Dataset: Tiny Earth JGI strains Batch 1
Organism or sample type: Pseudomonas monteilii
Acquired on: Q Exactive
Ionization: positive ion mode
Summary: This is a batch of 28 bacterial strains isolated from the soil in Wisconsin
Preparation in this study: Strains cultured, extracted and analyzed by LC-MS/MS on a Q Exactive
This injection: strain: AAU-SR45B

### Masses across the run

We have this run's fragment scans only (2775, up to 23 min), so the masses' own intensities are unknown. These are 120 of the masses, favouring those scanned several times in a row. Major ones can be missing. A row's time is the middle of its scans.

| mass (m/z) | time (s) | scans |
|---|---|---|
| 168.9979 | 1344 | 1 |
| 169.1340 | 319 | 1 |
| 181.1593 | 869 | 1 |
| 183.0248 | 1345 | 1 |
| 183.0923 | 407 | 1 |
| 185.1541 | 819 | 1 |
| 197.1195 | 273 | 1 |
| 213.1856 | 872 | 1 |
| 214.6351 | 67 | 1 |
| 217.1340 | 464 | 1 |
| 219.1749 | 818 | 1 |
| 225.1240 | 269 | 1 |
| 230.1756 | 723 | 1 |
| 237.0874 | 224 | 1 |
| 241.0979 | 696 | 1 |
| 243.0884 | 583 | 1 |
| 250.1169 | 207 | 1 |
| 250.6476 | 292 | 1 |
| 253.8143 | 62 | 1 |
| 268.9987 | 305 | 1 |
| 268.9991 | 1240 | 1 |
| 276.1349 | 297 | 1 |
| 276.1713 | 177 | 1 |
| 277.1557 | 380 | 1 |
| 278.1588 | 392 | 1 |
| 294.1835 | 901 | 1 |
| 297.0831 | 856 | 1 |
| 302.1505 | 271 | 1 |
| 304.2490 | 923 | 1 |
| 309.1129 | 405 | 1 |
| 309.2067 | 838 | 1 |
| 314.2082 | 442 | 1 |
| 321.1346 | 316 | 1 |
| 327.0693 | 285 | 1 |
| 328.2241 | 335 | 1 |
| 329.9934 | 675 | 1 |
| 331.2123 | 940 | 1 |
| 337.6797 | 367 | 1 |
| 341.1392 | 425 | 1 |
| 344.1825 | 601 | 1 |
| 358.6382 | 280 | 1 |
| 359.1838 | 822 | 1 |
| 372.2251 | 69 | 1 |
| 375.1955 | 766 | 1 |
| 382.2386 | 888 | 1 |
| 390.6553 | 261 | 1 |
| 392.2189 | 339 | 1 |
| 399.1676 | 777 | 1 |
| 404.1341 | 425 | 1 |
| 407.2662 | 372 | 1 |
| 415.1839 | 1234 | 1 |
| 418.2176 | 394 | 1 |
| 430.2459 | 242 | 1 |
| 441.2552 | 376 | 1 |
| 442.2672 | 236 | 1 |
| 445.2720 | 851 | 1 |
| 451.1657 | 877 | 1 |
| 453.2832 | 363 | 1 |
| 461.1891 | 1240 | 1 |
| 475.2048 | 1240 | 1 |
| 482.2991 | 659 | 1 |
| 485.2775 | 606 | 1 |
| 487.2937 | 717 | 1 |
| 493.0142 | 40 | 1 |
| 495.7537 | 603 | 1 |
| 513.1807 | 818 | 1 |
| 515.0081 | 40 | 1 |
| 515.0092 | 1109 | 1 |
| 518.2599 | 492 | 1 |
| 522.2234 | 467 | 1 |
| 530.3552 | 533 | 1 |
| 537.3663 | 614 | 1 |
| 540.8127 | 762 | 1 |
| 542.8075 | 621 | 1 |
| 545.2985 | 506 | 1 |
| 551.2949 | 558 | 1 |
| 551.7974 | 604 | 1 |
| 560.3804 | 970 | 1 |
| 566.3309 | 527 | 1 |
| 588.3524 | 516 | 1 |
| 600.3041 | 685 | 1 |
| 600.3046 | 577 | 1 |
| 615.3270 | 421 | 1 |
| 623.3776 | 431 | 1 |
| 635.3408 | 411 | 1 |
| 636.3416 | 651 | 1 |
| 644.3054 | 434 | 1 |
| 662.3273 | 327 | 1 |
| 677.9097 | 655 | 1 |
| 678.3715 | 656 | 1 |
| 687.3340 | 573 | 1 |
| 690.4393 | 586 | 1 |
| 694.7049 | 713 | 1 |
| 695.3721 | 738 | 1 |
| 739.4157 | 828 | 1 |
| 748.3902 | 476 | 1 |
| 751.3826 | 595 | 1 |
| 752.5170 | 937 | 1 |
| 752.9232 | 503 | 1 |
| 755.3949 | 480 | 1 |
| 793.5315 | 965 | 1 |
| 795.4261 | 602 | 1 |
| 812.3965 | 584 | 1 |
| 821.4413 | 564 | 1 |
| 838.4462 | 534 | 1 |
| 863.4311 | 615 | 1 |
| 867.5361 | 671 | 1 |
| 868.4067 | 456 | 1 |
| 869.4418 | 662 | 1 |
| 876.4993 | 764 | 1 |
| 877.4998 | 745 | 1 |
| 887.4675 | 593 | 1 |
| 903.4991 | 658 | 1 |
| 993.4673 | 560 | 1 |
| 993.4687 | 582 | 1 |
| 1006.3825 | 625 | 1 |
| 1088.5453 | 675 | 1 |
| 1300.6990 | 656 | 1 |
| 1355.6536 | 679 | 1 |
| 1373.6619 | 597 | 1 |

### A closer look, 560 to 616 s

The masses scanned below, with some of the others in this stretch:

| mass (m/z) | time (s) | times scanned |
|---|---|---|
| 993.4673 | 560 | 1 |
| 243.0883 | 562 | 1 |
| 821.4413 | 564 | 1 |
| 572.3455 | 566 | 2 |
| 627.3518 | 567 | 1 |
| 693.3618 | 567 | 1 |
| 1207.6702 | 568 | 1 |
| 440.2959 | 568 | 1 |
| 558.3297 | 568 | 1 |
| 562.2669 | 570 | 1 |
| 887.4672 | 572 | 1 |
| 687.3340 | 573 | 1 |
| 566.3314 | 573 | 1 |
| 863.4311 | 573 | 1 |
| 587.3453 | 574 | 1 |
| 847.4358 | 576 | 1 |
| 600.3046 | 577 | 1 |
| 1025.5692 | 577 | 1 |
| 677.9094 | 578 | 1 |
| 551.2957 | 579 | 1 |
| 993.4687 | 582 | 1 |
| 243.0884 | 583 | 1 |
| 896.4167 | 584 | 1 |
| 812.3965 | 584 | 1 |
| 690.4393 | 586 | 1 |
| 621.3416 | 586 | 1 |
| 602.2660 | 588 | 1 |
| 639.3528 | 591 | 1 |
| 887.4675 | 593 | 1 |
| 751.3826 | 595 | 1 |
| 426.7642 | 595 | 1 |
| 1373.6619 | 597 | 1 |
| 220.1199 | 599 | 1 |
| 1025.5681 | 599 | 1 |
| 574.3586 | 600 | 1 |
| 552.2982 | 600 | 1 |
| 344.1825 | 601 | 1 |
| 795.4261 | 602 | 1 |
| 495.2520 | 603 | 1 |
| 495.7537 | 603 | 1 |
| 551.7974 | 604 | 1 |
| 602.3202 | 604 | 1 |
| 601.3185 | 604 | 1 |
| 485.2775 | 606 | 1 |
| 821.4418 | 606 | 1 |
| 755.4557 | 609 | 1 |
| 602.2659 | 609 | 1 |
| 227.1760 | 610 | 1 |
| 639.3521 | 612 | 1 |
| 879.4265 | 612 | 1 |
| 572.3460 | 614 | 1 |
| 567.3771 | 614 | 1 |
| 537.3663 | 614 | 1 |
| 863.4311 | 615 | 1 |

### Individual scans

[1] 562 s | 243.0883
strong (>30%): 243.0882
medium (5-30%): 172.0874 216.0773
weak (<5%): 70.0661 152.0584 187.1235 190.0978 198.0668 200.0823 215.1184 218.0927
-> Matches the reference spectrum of lumichrome. Formula C12H10N4O2, ion [M+H]+, structure Cc1cc2nc3[nH]c(=O)[nH]c(=O)c3nc2cc1C. Belongs to Organoheterocyclic compounds > Pteridines and derivatives.
Annotated peaks: m/z 172.0874 C10H10N3+ (loss of C2HNO2) | m/z 198.0668 C11H8N3O+ (loss of CH3NO) | m/z 200.0823 C11H10N3O+ (loss of HNCO) | m/z 216.0773 C11H10N3O2+ (loss of HCN) | m/z 243.0882 precursor

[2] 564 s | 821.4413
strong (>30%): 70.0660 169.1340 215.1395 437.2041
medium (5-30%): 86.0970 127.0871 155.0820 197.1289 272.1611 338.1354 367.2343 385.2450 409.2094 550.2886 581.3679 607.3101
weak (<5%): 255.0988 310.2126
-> C38H61N8O12+; most likely C38H60N8O12 as [M+H]+. No structure assigned. Estimated probability 0.96. Class: Polypeptides.
Ranked candidates for C38H60N8O12 [M+H]+: 19% CC(C)CC(NC(=O)C(NC(=O)C1CCCN1C(=O)C(CCC(=O)O)NC(=O)C1CCC(=O)N1)C(C)C)C(=O)NCC(=O)N1CCCC1C(=O)NC(C(=O)O)C(C)C (in silico) | 81% not listed
Annotated peaks: m/z 70.0660 C4H8N+ | m/z 86.0970 C5H12N+ | m/z 127.0871 C6H11N2O+ | m/z 155.0820 C7H11N2O2+ | m/z 169.1340 C9H17N2O+ | m/z 197.1289 C10H17N2O2+ | m/z 215.1395 C10H19N2O3+ | m/z 272.1611 C12H22N3O4+ | m/z 338.1354 C15H20N3O6+ | m/z 607.3101 C28H43N6O9+

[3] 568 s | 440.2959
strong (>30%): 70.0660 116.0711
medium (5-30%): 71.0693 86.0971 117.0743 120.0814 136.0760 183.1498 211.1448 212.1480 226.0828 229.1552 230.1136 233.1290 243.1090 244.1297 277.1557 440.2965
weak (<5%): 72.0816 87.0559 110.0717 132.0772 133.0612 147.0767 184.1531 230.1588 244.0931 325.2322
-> C22H39N4O5+; most likely C22H38N4O5 as [M+H]+. No structure assigned. The selected precursor is its M+1 isotope peak. Estimated probability 0.92.

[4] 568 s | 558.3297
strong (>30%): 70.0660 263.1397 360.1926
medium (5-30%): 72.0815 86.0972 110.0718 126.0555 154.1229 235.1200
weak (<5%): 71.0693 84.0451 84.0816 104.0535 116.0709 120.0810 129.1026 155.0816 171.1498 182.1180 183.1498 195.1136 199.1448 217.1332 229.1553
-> C29H44N5O6+; most likely C29H43N5O6 as [M+H]+. No structure assigned. Estimated probability 0.95. Class: Polypeptides.
Ranked candidates for C29H43N5O6 [M+H]+: 58% CC(C)C(N)C(=O)NC(C(=O)N1CCCC1C(=O)N1CCCC1C(=O)NC(Cc1ccccc1)C(=O)O)C(C)C | 42% not listed
Annotated peaks: m/z 70.0660 C4H8N+ | m/z 72.0815 C4H10N+ | m/z 84.0816 C5H10N+ | m/z 86.0972 C5H12N+ | m/z 110.0718 C5H8N3+ | m/z 126.0555 C6H8NO2+ | m/z 154.1229 C9H16NO+ | m/z 195.1136 C10H15N2O2+ | m/z 229.1553 C11H21N2O3+ | m/z 235.1200 C11H15N4O2+ | m/z 263.1397 C14H19N2O3+ | m/z 360.1926 C19H26N3O4+ (loss of C10H18N2O2)

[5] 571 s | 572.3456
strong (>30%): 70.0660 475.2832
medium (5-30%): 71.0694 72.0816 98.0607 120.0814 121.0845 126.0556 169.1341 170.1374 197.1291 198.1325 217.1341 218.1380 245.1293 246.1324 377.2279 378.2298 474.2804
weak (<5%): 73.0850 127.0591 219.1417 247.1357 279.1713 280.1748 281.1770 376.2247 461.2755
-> C30H46N5O6+; most likely C30H45N5O6 as [M+H]+. No structure assigned. Estimated probability 0.94. Class: Polypeptides.
Ranked candidates for C30H45N5O6 [M+H]+: 60% CC(C)CC(NC(=O)C(Cc1ccccc1)NC(=O)C1CCCN1C(=O)C1CCCN1C(=O)C(N)C(C)C)C(=O)O | 40% not listed
Annotated peaks: m/z 70.0660 C4H8N+ | m/z 72.0816 C4H10N+ | m/z 98.0607 C5H8NO+ | m/z 120.0814 C8H10N+ | m/z 126.0556 C6H8NO2+ | m/z 169.1341 C9H17N2O+ | m/z 197.1291 C10H17N2O2+ | m/z 217.1341 C13H17N2O+ | m/z 245.1293 C14H17N2O2+ | m/z 475.2832 C26H39N2O6+ (loss of C4H7N3)

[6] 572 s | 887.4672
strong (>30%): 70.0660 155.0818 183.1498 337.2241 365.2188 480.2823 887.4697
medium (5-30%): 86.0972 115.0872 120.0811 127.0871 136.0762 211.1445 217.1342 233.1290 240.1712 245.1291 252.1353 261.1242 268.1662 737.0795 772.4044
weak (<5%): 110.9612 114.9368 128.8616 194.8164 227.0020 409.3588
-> C46H63N8O10+; most likely C46H62N8O10 as [M+H]+. No structure assigned. Estimated probability 0.94. Class: Carboxylic acids and derivatives.
Ranked candidates for C46H62N8O10 [M+H]+: 49% CCC(C)C(NC(=O)C1CCCN1C(=O)CNC(=O)C1CCCN1C(=O)C(Cc1ccccc1)NC(=O)C1CCCN1C(=O)C(N)Cc1ccc(O)cc1)C(=O)N1CCCC1C(=O)O | 4% CC(C)CC(NC(=O)C1CCCN1C(=O)CNC(=O)C1CCCN1C(=O)C(Cc1ccccc1)NC(=O)C1CCCN1C(=O)C(N)Cc1ccc(O)cc1)C(=O)N1CCCC1C(=O)O (in silico) | 47% not listed
Annotated peaks: m/z 70.0660 C4H8N+ | m/z 86.0972 C5H12N+ | m/z 115.0872 C5H11N2O+ | m/z 120.0811 C8H10N+ | m/z 127.0871 C6H11N2O+ | m/z 136.0762 C8H10NO+ | m/z 155.0818 C7H11N2O2+ | m/z 183.1498 C10H19N2O+ | m/z 211.1445 C11H19N2O2+ | m/z 217.1342 C13H17N2O+ | m/z 233.1290 C13H17N2O2+ | m/z 240.1712 C12H22N3O2+ | m/z 245.1291 C14H17N2O2+ | m/z 252.1353 C12H18N3O3+ | m/z 261.1242 C14H17N2O3+ | m/z 268.1662 C13H22N3O3+ | m/z 409.3588 C28H45N2+ | m/z 772.4044 C41H54N7O8+ (loss of C5H9NO2) | m/z 887.4697 precursor

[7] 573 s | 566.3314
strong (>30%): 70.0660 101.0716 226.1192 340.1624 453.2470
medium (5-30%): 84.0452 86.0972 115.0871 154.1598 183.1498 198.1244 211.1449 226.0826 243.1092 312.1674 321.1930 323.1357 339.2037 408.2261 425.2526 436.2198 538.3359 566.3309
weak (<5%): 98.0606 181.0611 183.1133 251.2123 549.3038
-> C26H44N7O7+; most likely C26H43N7O7 as [M+H]+. No structure assigned. Estimated probability 0.99. Class: Carboxylic acids and derivatives.
Annotated peaks: m/z 70.0660 C4H8N+ | m/z 84.0452 C4H6NO+ | m/z 86.0972 C5H12N+ | m/z 98.0606 C5H8NO+ | m/z 101.0716 C4H9N2O+ | m/z 115.0871 C5H11N2O+ | m/z 154.1598 C10H20N+ | m/z 181.0611 C8H9N2O3+ | m/z 183.1133 C9H15N2O2+ | m/z 183.1498 C10H19N2O+ | m/z 198.1244 C9H16N3O2+ | m/z 211.1449 C11H19N2O2+ | m/z 226.0826 C9H12N3O4+ | m/z 226.1192 C10H16N3O3+ | m/z 243.1092 C9H15N4O4+ | m/z 312.1674 C13H22N5O4+ | m/z 321.1930 C16H25N4O3+ | m/z 323.1357 C14H19N4O5+ | m/z 339.2037 C16H27N4O4+ | m/z 340.1624 C14H22N5O5+ | m/z 408.2261 C19H30N5O5+ (loss of C7H14N2O2) | m/z 425.2526 C19H33N6O5+ (loss of C7H11NO2) | m/z 436.2198 C20H30N5O6+ (loss of C6H14N2O) | m/z 453.2470 C20H33N6O6+ (loss of C6H11NO) | m/z 538.3359 C25H44N7O6+ (loss of CO) | m/z 549.3038 C26H41N6O7+ (loss of NH3) | m/z 566.3309 precursor

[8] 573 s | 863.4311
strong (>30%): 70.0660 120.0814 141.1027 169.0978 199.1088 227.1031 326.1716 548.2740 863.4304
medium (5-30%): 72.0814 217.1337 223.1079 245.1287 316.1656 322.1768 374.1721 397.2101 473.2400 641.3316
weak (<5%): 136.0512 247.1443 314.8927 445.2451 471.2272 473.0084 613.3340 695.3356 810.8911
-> C43H59N8O11+; most likely C43H58N8O11 as [M+H]+. No structure assigned. Estimated probability 0.93. Class: Polypeptides.
Annotated peaks: m/z 70.0660 C4H8N+ | m/z 72.0814 C4H10N+ | m/z 120.0814 C8H10N+ | m/z 141.1027 C7H13N2O+ | m/z 169.0978 C8H13N2O2+ | m/z 199.1088 C9H15N2O3+ | m/z 217.1337 C13H17N2O+ | m/z 223.1079 C11H15N2O3+ | m/z 227.1031 C10H15N2O4+ | m/z 245.1287 C14H17N2O2+ | m/z 322.1768 C16H24N3O4+ | m/z 326.1716 C15H24N3O5+ | m/z 374.1721 C19H24N3O5+ | m/z 471.2272 C25H27N8O2+ | m/z 548.2740 C26H38N5O8+ | m/z 641.3316 C32H45N6O8+ | m/z 863.4304 precursor

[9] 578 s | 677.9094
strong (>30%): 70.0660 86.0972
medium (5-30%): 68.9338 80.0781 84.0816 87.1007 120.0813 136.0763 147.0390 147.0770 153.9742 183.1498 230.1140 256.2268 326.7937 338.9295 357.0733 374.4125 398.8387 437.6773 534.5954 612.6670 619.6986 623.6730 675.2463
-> By mass alone: 147.0770 C5H11N2O3+, 136.0763 C8H10NO+, 120.0813 C8H10N+, 86.0972 C5H12N+. Possible markers: 86.0972 (leucine or isoleucine immonium).

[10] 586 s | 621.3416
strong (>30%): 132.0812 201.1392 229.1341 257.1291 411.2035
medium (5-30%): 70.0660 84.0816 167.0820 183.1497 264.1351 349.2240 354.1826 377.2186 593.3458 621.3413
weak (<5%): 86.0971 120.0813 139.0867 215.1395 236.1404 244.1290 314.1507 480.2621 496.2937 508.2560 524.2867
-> C33H45N6O6+; most likely C33H44N6O6 as [M+H]+. No structure assigned. Estimated probability 0.98. Class: Carboxylic acids and derivatives.
Annotated peaks: m/z 70.0660 C4H8N+ | m/z 84.0816 C5H10N+ | m/z 132.0812 C9H10N+ | m/z 167.0820 C8H11N2O2+ | m/z 183.1497 C10H19N2O+ | m/z 201.1392 C13H17N2+ | m/z 229.1341 C14H17N2O+ | m/z 257.1291 C15H17N2O2+ | m/z 264.1351 C13H18N3O3+ | m/z 314.1507 C17H20N3O3+ | m/z 349.2240 C18H29N4O3+ | m/z 354.1826 C20H24N3O3+ | m/z 377.2186 C19H29N4O4+ | m/z 411.2035 C22H27N4O4+ | m/z 508.2560 C27H34N5O5+ (loss of C6H11NO) | m/z 593.3458 C32H45N6O5+ (loss of CO) | m/z 621.3413 precursor

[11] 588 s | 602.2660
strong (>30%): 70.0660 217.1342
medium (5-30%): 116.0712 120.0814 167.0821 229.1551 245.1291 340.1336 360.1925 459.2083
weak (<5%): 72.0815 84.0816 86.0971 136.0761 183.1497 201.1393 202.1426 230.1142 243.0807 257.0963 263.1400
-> C29H40N5O7S+; most likely C29H39N5O7S as [M+H]+. No structure assigned. Estimated probability 0.99. Class: Polypeptides.
Ranked candidates for C29H39N5O7S [M+H]+: 21% CSCCC(NC(=O)C1CCC(=O)N1)C(=O)N1CCCC1C(=O)NC(Cc1ccccc1)C(=O)N1CCCC1C(=O)O (in silico) | 79% not listed
Annotated peaks: m/z 70.0660 C4H8N+ | m/z 116.0712 C5H10NO2+ | m/z 120.0814 C8H10N+ | m/z 167.0821 C8H11N2O2+ | m/z 217.1342 C13H17N2O+ | m/z 229.1551 C11H21N2O3+ | m/z 245.1291 C14H17N2O2+ | m/z 340.1336 C15H22N3O4S+ | m/z 459.2083 C23H31N4O4S+ (loss of C6H9NO3)

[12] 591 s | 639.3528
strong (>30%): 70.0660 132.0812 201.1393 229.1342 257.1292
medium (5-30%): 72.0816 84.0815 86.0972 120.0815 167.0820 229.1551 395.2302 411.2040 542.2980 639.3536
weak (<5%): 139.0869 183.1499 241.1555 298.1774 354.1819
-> C33H47N6O7+; most likely C33H46N6O7 as [M+H]+. No structure assigned. Estimated probability 0.96.
Annotated peaks: m/z 70.0660 C4H8N+ | m/z 72.0816 C4H10N+ | m/z 84.0815 C5H10N+ | m/z 86.0972 C5H12N+ | m/z 120.0815 C8H10N+ | m/z 132.0812 C9H10N+ | m/z 167.0820 C8H11N2O2+ | m/z 201.1393 C13H17N2+ | m/z 229.1342 C14H17N2O+ | m/z 229.1551 C11H21N2O3+ | m/z 257.1292 C15H17N2O2+ | m/z 298.1774 C14H24N3O4+ | m/z 395.2302 C19H31N4O5+ | m/z 411.2040 C22H27N4O4+ | m/z 542.2980 C28H40N5O6+ (loss of C5H7NO) | m/z 639.3536 precursor

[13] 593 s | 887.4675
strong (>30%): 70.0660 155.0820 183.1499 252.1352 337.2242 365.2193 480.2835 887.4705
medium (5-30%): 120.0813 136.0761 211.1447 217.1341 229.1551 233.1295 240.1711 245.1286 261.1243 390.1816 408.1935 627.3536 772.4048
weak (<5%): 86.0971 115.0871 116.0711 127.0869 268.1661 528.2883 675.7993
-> C46H63N8O10+; most likely C46H62N8O10 as [M+H]+. No structure assigned. Estimated probability 0.95. Class: Carboxylic acids and derivatives.
Ranked candidates for C46H62N8O10 [M+H]+: 49% CCC(C)C(NC(=O)C1CCCN1C(=O)CNC(=O)C1CCCN1C(=O)C(Cc1ccccc1)NC(=O)C1CCCN1C(=O)C(N)Cc1ccc(O)cc1)C(=O)N1CCCC1C(=O)O | 4% CC(C)CC(NC(=O)C1CCCN1C(=O)CNC(=O)C1CCCN1C(=O)C(Cc1ccccc1)NC(=O)C1CCCN1C(=O)C(N)Cc1ccc(O)cc1)C(=O)N1CCCC1C(=O)O (in silico) | 47% not listed
Annotated peaks: m/z 70.0660 C4H8N+ | m/z 115.0871 C5H11N2O+ | m/z 120.0813 C8H10N+ | m/z 136.0761 C8H10NO+ | m/z 155.0820 C7H11N2O2+ | m/z 183.1499 C10H19N2O+ | m/z 211.1447 C11H19N2O2+ | m/z 217.1341 C13H17N2O+ | m/z 229.1551 C11H21N2O3+ | m/z 233.1295 C13H17N2O2+ | m/z 240.1711 C12H22N3O2+ | m/z 245.1286 C14H17N2O2+ | m/z 252.1352 C12H18N3O3+ | m/z 261.1243 C14H17N2O3+ | m/z 268.1661 C13H22N3O3+ | m/z 390.1816 C23H24N3O3+ | m/z 480.2835 C23H38N5O6+ | m/z 772.4048 C41H54N7O8+ (loss of C5H9NO2) | m/z 887.4705 precursor

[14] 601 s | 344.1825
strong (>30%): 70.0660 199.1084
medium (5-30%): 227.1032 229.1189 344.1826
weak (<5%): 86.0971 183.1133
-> C15H26N3O6+; most likely C15H25N3O6 as [M+H]+. No structure assigned. Estimated probability 1.00. Class: Carboxylic acids and derivatives.
Ranked candidates for C15H25N3O6 [M+H]+: 59% Pro-Glu-Val, CC(C)C(NC(=O)C(CCC(=O)O)NC(=O)C1CCCN1)C(=O)O | 41% not listed
Annotated peaks: m/z 70.0660 C4H8N+ | m/z 86.0971 C5H12N+ | m/z 183.1133 C9H15N2O2+ (loss of C6H11NO4) | m/z 199.1084 C9H15N2O3+ (loss of C6H11NO3) | m/z 227.1032 C10H15N2O4+ (loss of C5H11NO2) | m/z 229.1189 C10H17N2O4+ (loss of C5H9NO2) | m/z 344.1826 precursor

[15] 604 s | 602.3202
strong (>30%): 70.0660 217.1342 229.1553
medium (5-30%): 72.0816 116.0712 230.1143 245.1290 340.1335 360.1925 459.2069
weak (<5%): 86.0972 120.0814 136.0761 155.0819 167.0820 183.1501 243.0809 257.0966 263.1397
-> C30H44N5O8+; most likely C30H43N5O8 as [M+H]+. No structure assigned. Estimated probability 0.98.
Annotated peaks: m/z 70.0660 C4H8N+ | m/z 72.0816 C4H10N+ | m/z 116.0712 C5H10NO2+ | m/z 136.0761 C8H10NO+ | m/z 167.0820 C8H11N2O2+ | m/z 183.1501 C10H19N2O+ | m/z 217.1342 C13H17N2O+ | m/z 229.1553 C11H21N2O3+ | m/z 230.1143 C9H16N3O4+ | m/z 245.1290 C14H17N2O2+ | m/z 263.1397 C14H19N2O3+ | m/z 360.1925 C19H26N3O4+

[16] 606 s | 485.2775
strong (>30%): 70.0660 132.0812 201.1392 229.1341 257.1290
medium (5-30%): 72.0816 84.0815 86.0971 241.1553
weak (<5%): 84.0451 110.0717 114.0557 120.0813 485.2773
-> Composition C26H37N4O5+; not identified further. Estimated probability 0.92. Class: Carboxylic acids and derivatives.
Annotated peaks: m/z 70.0660 C4H8N+ | m/z 72.0816 C4H10N+ | m/z 84.0815 C5H10N+ | m/z 86.0971 C5H12N+ | m/z 120.0813 C8H10N+ | m/z 132.0812 C9H10N+ | m/z 201.1392 C13H17N2+ | m/z 229.1341 C14H17N2O+ | m/z 241.1553 C12H21N2O3+ | m/z 257.1290 C15H17N2O2+ | m/z 485.2773 precursor

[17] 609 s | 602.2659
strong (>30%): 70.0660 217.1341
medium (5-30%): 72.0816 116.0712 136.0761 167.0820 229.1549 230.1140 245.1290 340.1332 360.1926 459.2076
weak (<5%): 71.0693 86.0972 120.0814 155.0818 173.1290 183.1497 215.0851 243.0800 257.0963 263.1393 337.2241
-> C29H40N5O7S+; most likely C29H39N5O7S as [M+H]+. No structure assigned. Estimated probability 0.98. Class: Polypeptides.
Ranked candidates for C29H39N5O7S [M+H]+: 21% CSCCC(NC(=O)C1CCC(=O)N1)C(=O)N1CCCC1C(=O)NC(Cc1ccccc1)C(=O)N1CCCC1C(=O)O (in silico) | 79% not listed
Annotated peaks: m/z 70.0660 C4H8N+ | m/z 72.0816 C4H10N+ | m/z 116.0712 C5H10NO2+ | m/z 120.0814 C8H10N+ | m/z 136.0761 C8H10NO+ | m/z 167.0820 C8H11N2O2+ | m/z 217.1341 C13H17N2O+ | m/z 229.1549 C11H21N2O3+ | m/z 230.1140 C9H16N3O4+ | m/z 245.1290 C14H17N2O2+ | m/z 340.1332 C15H22N3O4S+ | m/z 459.2076 C23H31N4O4S+ (loss of C6H9NO3)

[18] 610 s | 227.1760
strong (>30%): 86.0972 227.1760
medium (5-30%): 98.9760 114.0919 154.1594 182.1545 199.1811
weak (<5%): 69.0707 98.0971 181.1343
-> Composition C12H23N2O2+; not identified further. Estimated probability 1.00. Class: Carboxylic acids and derivatives.
Annotated peaks: m/z 86.0972 C5H12N+ (loss of C7H11NO2) | m/z 114.0919 C6H12NO+ (loss of C6H11NO) | m/z 154.1594 C10H20N+ (loss of C2H3NO2) | m/z 182.1545 C11H20NO+ (loss of CH3NO) | m/z 199.1811 C11H23N2O+ (loss of CO) | m/z 227.1760 precursor

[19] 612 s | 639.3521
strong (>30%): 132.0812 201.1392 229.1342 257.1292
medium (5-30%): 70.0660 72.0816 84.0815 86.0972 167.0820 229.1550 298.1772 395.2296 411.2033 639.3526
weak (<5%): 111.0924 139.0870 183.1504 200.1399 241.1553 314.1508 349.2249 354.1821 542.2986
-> C33H47N6O7+; most likely C33H46N6O7 as [M+H]+. No structure assigned. Estimated probability 0.97.
Annotated peaks: m/z 70.0660 C4H8N+ | m/z 72.0816 C4H10N+ | m/z 84.0815 C5H10N+ | m/z 86.0972 C5H12N+ | m/z 132.0812 C9H10N+ | m/z 167.0820 C8H11N2O2+ | m/z 201.1392 C13H17N2+ | m/z 229.1342 C14H17N2O+ | m/z 229.1550 C11H21N2O3+ | m/z 257.1292 C15H17N2O2+ | m/z 298.1772 C14H24N3O4+ | m/z 314.1508 C17H20N3O3+ | m/z 349.2249 C18H29N4O3+ | m/z 395.2296 C19H31N4O5+ | m/z 411.2033 C22H27N4O4+ | m/z 639.3526 precursor

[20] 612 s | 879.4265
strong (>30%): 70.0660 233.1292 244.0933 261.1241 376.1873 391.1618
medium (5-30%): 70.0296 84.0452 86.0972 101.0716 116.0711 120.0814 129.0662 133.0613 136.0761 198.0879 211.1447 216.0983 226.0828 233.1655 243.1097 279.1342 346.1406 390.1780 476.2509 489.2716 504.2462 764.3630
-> C43H59N8O12+; most likely C43H58N8O12 as [M+H]+. No structure assigned. Estimated probability 0.98.
Annotated peaks: m/z 70.0296 C3H4NO+ | m/z 70.0660 C4H8N+ | m/z 84.0452 C4H6NO+ | m/z 86.0972 C5H12N+ | m/z 101.0716 C4H9N2O+ | m/z 116.0711 C5H10NO2+ | m/z 120.0814 C8H10N+ | m/z 129.0662 C5H9N2O2+ | m/z 133.0613 C4H9N2O3+ | m/z 136.0761 C8H10NO+ | m/z 198.0879 C8H12N3O3+ | m/z 211.1447 C11H19N2O2+ | m/z 216.0983 C8H14N3O4+ | m/z 226.0828 C9H12N3O4+ | m/z 233.1292 C13H17N2O2+ | m/z 233.1655 C14H21N2O+ | m/z 243.1097 C9H15N4O4+ | m/z 244.0933 C9H14N3O5+ | m/z 261.1241 C14H17N2O3+ | m/z 279.1342 C14H19N2O4+ | m/z 346.1406 C17H20N3O5+ | m/z 376.1873 C19H26N3O5+ | m/z 764.3630 C38H50N7O10+ (loss of C5H9NO2)

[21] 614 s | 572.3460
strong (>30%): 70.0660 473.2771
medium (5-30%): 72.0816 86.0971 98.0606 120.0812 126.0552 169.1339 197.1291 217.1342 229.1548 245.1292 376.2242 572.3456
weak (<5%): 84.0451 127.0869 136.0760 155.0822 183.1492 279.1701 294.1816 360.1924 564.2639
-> C30H46N5O6+; most likely C30H45N5O6 as [M+H]+. No structure assigned. Estimated probability 0.96. Class: Polypeptides.
Ranked candidates for C30H45N5O6 [M+H]+: 60% CC(C)CC(NC(=O)C(Cc1ccccc1)NC(=O)C1CCCN1C(=O)C1CCCN1C(=O)C(N)C(C)C)C(=O)O | 40% not listed
Annotated peaks: m/z 70.0660 C4H8N+ | m/z 72.0816 C4H10N+ | m/z 86.0971 C5H12N+ | m/z 98.0606 C5H8NO+ | m/z 120.0812 C8H10N+ | m/z 126.0552 C6H8NO2+ | m/z 136.0760 C8H10NO+ | m/z 155.0822 C7H11N2O2+ | m/z 169.1339 C9H17N2O+ | m/z 197.1291 C10H17N2O2+ | m/z 217.1342 C13H17N2O+ | m/z 229.1548 C11H21N2O3+ | m/z 245.1292 C14H17N2O2+ | m/z 376.2242 C20H30N3O4+ (loss of C10H16N2O2) | m/z 473.2771 C25H37N4O5+ (loss of C5H9NO) | m/z 572.3456 precursor

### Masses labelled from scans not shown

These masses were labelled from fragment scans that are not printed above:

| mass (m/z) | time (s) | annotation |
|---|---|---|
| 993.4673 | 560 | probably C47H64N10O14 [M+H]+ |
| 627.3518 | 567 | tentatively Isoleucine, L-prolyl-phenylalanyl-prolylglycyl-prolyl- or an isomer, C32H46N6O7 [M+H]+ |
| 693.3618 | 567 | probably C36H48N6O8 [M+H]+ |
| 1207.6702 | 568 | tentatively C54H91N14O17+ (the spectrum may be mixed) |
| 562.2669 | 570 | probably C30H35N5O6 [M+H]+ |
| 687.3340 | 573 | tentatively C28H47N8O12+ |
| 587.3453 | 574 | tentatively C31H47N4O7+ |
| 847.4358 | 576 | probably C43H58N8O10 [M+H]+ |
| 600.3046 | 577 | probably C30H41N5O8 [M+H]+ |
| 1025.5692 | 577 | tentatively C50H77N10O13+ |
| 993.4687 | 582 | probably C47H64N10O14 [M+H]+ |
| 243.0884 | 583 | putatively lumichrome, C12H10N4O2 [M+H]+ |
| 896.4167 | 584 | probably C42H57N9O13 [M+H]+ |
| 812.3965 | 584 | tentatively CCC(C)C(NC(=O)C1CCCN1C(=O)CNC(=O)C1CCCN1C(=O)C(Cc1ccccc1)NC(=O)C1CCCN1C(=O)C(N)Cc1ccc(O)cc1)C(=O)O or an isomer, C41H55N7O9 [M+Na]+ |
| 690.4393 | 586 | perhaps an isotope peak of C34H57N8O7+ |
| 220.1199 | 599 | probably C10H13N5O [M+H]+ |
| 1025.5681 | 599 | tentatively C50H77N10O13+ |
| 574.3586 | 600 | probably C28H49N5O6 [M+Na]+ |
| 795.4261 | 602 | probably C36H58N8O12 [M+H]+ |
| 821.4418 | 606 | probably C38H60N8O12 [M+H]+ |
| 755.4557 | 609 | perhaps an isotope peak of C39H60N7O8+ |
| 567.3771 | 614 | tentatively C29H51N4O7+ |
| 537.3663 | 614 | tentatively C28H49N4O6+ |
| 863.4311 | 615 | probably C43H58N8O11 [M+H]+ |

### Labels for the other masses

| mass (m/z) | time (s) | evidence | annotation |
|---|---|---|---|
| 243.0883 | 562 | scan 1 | putatively lumichrome, C12H10N4O2 [M+H]+ |
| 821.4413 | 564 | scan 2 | probably C38H60N8O12 [M+H]+ |
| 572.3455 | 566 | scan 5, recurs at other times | probably C30H45N5O6 [M+H]+ (perhaps background, or a peak's tail) |
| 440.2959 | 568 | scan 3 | perhaps an isotope peak of C22H39N4O5+ |
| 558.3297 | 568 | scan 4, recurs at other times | probably C29H43N5O6 [M+H]+ (perhaps background, or a peak's tail) |
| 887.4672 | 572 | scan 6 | probably C46H62N8O10 [M+H]+ |
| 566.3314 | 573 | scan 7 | probably C26H43N7O7 [M+H]+ |
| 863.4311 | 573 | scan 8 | probably C43H58N8O11 [M+H]+ |
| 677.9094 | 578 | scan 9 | unknown |
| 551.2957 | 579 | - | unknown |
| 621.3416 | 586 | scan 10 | probably C33H44N6O6 [M+H]+ |
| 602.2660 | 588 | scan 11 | probably C29H39N5O7S [M+H]+ |
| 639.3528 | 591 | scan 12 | probably C33H46N6O7 [M+H]+ |
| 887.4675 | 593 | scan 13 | probably C46H62N8O10 [M+H]+ |
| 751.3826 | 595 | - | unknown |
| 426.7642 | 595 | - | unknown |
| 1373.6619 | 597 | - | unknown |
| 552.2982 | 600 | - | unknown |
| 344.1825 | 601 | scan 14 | probably C15H25N3O6 [M+H]+ |
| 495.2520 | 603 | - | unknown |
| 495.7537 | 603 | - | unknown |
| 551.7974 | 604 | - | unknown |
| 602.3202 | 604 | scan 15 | probably C30H43N5O8 [M+H]+ |
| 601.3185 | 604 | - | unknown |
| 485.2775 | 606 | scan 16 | C26H37N4O5+ |
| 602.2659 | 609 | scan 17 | probably C29H39N5O7S [M+H]+ |
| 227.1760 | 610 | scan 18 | C12H23N2O2+ |
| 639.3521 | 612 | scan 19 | probably C33H46N6O7 [M+H]+ |
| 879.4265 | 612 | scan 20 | probably C43H58N8O12 [M+H]+ |
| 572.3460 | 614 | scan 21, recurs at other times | probably C30H45N5O6 [M+H]+ (perhaps background, or a peak's tail) |